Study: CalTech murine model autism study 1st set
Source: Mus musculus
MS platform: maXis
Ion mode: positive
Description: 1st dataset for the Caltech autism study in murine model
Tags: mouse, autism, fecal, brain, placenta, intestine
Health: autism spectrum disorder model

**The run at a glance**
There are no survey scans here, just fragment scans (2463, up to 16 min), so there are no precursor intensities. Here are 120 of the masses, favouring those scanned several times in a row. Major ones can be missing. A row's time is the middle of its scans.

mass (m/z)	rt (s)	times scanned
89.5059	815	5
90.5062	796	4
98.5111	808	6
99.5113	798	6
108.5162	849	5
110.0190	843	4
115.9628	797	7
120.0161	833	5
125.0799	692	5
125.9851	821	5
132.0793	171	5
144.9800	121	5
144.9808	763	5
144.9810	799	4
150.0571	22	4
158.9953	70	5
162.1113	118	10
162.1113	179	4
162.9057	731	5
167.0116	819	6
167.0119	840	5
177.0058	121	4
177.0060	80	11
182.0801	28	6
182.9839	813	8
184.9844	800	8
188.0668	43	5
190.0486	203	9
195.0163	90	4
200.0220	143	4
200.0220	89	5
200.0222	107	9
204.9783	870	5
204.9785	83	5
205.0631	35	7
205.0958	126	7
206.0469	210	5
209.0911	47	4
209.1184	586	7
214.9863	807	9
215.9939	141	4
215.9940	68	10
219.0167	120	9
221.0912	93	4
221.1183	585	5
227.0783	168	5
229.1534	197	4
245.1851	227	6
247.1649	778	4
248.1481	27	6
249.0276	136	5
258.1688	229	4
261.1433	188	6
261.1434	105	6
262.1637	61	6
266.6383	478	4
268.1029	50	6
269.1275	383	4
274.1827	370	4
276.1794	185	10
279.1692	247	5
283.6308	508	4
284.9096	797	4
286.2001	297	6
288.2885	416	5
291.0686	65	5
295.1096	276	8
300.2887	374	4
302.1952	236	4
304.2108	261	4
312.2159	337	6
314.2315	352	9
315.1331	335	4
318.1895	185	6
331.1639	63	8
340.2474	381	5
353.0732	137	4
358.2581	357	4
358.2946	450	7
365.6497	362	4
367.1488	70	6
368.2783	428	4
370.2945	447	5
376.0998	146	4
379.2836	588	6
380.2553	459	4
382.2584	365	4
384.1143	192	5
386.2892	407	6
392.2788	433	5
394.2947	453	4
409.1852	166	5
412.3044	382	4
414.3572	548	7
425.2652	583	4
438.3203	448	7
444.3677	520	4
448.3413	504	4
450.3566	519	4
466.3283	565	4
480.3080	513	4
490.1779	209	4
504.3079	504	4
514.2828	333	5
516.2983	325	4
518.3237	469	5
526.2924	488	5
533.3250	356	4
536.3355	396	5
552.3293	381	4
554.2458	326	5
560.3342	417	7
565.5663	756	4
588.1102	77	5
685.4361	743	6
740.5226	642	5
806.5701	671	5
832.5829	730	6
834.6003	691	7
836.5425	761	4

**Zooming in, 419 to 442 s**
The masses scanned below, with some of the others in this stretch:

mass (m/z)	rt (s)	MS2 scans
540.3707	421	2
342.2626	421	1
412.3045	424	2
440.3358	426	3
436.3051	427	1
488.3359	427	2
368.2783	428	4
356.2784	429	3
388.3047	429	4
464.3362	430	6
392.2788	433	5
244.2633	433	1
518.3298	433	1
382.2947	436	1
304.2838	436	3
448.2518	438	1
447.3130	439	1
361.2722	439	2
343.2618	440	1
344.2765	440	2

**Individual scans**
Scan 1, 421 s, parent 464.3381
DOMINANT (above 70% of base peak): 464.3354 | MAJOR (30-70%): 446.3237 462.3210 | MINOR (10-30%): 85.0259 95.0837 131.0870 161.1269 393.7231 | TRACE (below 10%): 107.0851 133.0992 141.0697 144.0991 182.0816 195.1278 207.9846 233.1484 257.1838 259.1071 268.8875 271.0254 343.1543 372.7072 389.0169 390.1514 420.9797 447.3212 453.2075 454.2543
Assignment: Ion formula probably C27H46NO5+. A better scan would help confirm this.

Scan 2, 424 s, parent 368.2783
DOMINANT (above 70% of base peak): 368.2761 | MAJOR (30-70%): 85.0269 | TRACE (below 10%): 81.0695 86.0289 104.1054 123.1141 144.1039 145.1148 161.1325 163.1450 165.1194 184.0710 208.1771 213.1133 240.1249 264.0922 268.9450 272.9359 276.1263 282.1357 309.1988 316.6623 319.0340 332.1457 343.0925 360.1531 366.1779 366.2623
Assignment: Ion formula probably C21H38NO4+. Class: Fatty Acyls.
Fragment ions:
- 368.2761 = C21H38NO4+ precursor
- 161.1325 = C12H17+
- 104.1054 = C5H14NO+
- 85.0269 = C4H5O2+
- 81.0695 = C6H9+

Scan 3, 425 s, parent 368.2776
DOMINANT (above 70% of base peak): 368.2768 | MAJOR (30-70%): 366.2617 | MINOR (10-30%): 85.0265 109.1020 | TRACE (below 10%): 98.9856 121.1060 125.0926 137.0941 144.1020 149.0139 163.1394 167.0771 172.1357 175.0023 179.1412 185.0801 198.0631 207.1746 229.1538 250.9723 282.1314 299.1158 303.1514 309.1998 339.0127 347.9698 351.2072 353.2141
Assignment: Fragments are those of a acylcarnitine. Mass fits CAR 14:2, C21H37NO4, as [M+H]+. Double-bond position and branching are not determined.
Fragment ions:
- 368.2768 = C21H38NO4+ precursor
- 207.1746 = C14H23O+ loss of C7H15NO3
- 185.0801 = C9H13O4+ loss of C12H25N
- 179.1412 = C12H19O+ loss of C9H19NO3
- 144.1020 = C7H14NO2+
- 137.0941 = C9H13O+
- 85.0265 = C4H5O2+

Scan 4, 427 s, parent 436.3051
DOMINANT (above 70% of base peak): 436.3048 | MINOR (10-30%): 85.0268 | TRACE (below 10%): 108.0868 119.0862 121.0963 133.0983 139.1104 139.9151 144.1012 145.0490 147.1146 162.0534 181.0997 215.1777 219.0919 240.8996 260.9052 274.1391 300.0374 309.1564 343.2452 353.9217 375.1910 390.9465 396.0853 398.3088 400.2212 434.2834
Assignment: Level 3: CAR 18:4;O | C25H41NO5 | [M+H]+.
Fragment ions:
- 436.3048 = C25H42NO5+ precursor
- 343.2452 = C19H35O5+ loss of C6H7N
- 215.1777 = C16H23+
- 181.0997 = C14H13+
- 162.0534 = C9H8NO2+
- 147.1146 = C11H15+
- 145.0490 = C6H9O4+
- 144.1012 = C7H14NO2+
- 139.1104 = C9H15O+
- 85.0268 = C4H5O2+

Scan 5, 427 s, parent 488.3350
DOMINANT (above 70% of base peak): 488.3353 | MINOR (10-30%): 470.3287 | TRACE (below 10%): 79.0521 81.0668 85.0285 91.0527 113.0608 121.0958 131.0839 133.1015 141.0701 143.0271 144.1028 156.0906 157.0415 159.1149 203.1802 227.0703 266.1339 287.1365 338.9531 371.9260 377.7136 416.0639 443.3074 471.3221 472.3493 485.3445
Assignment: Ion formula probably C29H46NO5+.

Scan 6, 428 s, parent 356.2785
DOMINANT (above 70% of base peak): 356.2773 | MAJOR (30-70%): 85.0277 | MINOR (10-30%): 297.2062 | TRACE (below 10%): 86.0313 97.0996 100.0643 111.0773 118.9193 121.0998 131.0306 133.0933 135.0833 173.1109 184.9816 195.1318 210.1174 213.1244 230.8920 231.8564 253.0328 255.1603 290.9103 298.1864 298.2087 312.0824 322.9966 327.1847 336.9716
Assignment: acylcarnitine; CAR 13:1; C20H37NO4; [M+H]+.
Fragment ions:
- 356.2773 = C20H38NO4+ precursor
- 297.2062 = C17H29O4+ loss of C3H9N
- 121.0998 = C9H13+
- 97.0996 = C7H13+
- 85.0277 = C4H5O2+

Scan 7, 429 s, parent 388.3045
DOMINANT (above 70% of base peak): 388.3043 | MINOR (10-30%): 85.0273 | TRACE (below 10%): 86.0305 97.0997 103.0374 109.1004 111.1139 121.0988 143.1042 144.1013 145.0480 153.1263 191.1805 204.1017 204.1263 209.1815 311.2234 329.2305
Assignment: Level 3: CAR 14:0;O | C21H41NO5 | [M+H]+.
Fragment ions:
- 388.3043 = C21H42NO5+ precursor
- 145.0480 = C6H9O4+
- 144.1013 = C7H14NO2+
- 121.0988 = C9H13+
- 103.0374 = C4H7O3+
- 85.0273 = C4H5O2+

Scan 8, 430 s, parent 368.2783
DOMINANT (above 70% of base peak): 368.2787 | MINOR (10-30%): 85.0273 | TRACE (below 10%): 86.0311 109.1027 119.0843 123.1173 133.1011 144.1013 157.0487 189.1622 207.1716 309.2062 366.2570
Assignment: CAR 14:2, C21H37NO4, [M+H]+; acylcarnitine by its class-specific fragments. The chain is known only by its carbons and double bonds.
Fragment ions:
- 368.2787 = C21H38NO4+ precursor
- 309.2062 = C18H29O4+ loss of C3H9N
- 207.1716 = C14H23O+ loss of C7H15NO3
- 189.1622 = C14H21+ loss of C7H17NO4
- 157.0487 = C7H9O4+
- 144.1013 = C7H14NO2+
- 123.1173 = C9H15+
- 85.0273 = C4H5O2+

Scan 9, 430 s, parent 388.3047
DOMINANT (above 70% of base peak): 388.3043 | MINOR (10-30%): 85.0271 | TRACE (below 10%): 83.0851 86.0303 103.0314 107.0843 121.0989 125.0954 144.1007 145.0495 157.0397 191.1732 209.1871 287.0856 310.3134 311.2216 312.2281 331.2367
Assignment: Lipid: CAR 14:0;O (C21H41NO5, [M+H]+). The places of the oxygens and of any double bond are not determined.
Fragment ions:
- 388.3043 = C21H42NO5+ precursor
- 311.2216 = C18H31O4+
- 209.1871 = C14H25O+ loss of C7H17NO4
- 145.0495 = C6H9O4+
- 144.1007 = C7H14NO2+
- 85.0271 = C4H5O2+

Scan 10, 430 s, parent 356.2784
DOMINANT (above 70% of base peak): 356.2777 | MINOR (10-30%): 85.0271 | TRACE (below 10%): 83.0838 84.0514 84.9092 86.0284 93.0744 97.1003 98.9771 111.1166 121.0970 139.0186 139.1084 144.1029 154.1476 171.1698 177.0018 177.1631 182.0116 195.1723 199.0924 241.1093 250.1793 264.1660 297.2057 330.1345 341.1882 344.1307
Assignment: Ion formula C20H38NO4+; adduct and structure open. Class: Fatty Acyls.
Fragment ions:
- 356.2777 = C20H38NO4+ precursor
- 297.2057 = C17H29O4+ loss of C3H9N
- 195.1723 = C13H23O+ loss of C7H15NO3
- 177.1631 = C13H21+ loss of C7H17NO4
- 111.1166 = C8H15+
- 97.1003 = C7H13+
- 85.0271 = C4H5O2+
- 83.0838 = C6H11+

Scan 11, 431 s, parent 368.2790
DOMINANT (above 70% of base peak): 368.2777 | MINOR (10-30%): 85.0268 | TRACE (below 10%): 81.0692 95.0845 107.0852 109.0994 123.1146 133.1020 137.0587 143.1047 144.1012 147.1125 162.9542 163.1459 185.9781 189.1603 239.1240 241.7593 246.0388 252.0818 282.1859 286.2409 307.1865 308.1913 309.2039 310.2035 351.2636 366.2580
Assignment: Lipid: CAR 14:2 (C21H37NO4, [M+H]+).
Fragment ions:
- 368.2777 = C21H38NO4+ precursor
- 309.2039 = C18H29O4+ loss of C3H9N
- 239.1240 = C13H19O4+ loss of C8H19N
- 163.1459 = C12H19+
- 144.1012 = C7H14NO2+
- 143.1047 = C8H15O2+
- 137.0587 = C8H9O2+
- 123.1146 = C9H15+
- 109.0994 = C8H13+
- 107.0852 = C8H11+
- 95.0845 = C7H11+
- 85.0268 = C4H5O2+
- 81.0692 = C6H9+

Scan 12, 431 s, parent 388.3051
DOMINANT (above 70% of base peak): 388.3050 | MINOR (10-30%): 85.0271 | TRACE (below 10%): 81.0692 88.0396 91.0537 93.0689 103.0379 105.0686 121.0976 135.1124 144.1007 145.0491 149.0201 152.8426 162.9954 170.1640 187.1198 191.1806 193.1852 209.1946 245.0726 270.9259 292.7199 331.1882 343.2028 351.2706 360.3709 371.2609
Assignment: Fragments are those of a acylcarnitine. Mass fits CAR 14:0;O, C21H41NO5, as [M+H]+.
Fragment ions:
- 388.3050 = C21H42NO5+ precursor
- 145.0491 = C6H9O4+
- 144.1007 = C7H14NO2+
- 85.0271 = C4H5O2+

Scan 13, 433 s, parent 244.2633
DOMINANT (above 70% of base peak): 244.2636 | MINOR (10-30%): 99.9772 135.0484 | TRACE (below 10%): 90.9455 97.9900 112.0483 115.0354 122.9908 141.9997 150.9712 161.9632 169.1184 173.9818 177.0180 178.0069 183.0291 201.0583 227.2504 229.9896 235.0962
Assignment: Ion formula probably C15H34NO+. A better scan would help confirm this.

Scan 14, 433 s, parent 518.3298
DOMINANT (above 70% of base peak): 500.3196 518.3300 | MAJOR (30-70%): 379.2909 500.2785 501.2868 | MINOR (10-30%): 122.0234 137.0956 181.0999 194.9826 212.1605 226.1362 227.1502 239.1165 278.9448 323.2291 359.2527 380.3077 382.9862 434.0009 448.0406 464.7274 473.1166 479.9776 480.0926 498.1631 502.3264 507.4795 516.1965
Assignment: Precursor loses H2O to 500.3196. Formula: undetermined. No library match.

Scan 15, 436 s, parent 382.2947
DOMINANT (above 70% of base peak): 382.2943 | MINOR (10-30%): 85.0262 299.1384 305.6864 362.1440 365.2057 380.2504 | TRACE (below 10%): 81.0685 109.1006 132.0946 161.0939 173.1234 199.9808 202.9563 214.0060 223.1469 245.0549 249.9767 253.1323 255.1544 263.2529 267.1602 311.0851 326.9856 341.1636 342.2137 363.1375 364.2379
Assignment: Ion formula probably C22H40NO4+. A better scan would help confirm this.

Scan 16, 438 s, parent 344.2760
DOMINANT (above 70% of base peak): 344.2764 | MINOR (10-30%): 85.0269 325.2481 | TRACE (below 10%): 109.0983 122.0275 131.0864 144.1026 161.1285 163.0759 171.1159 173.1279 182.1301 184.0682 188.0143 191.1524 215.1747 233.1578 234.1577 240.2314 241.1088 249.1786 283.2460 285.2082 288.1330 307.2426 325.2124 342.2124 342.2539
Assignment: Ion formula probably C19H38NO4+. A better scan would help confirm this.

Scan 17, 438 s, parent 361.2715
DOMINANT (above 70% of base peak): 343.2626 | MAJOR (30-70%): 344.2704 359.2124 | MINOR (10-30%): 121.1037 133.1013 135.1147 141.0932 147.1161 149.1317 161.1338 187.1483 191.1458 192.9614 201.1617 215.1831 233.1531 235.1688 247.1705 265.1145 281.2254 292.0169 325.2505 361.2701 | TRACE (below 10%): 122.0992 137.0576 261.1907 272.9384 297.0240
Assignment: Ion formula C23H37O3+; adduct and structure open.
Fragment ions:
- 361.2701 = C23H37O3+ precursor
- 343.2626 = C23H35O2+ loss of H2O
- 325.2505 = C23H33O+ loss of 2 H2O
- 281.2254 = C21H29+
- 235.1688 = C15H23O2+ loss of C8H14O
- 233.1531 = C15H21O2+ loss of C8H16O
- 201.1617 = C15H21+ loss of C8H16O3
- 187.1483 = C14H19+ loss of C9H18O3
- 149.1317 = C11H17+
- 147.1161 = C11H15+
- 137.0576 = C8H9O2+
- 135.1147 = C10H15+
- 133.1013 = C10H13+

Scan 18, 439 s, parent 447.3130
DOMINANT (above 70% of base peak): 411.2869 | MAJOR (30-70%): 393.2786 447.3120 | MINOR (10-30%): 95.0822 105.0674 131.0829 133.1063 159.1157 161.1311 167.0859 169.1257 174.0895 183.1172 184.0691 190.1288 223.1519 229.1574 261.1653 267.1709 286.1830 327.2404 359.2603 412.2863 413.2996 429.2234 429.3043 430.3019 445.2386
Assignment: Ion formula probably C27H43O5+. A better scan would help confirm this.

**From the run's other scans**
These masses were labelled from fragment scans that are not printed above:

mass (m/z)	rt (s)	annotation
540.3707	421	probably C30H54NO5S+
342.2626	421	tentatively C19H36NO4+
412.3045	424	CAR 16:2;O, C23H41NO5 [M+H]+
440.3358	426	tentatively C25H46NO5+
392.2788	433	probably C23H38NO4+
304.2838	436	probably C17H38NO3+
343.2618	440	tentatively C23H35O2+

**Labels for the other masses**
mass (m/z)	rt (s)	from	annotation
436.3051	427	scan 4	CAR 18:4;O, C25H41NO5 [M+H]+
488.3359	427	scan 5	tentatively C29H46NO5+
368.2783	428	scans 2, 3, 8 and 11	CAR 14:2, C21H37NO4 [M+H]+
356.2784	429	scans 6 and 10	CAR 13:1, C20H37NO4 [M+H]+
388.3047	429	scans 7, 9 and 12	CAR 14:0;O, C21H41NO5 [M+H]+
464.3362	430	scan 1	tentatively C27H46NO5+
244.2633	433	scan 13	tentatively C15H34NO+
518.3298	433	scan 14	unknown
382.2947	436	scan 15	tentatively C22H40NO4+
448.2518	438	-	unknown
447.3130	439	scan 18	tentatively C27H43O5+
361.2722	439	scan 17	C23H37O3+
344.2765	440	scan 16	tentatively C19H38NO4+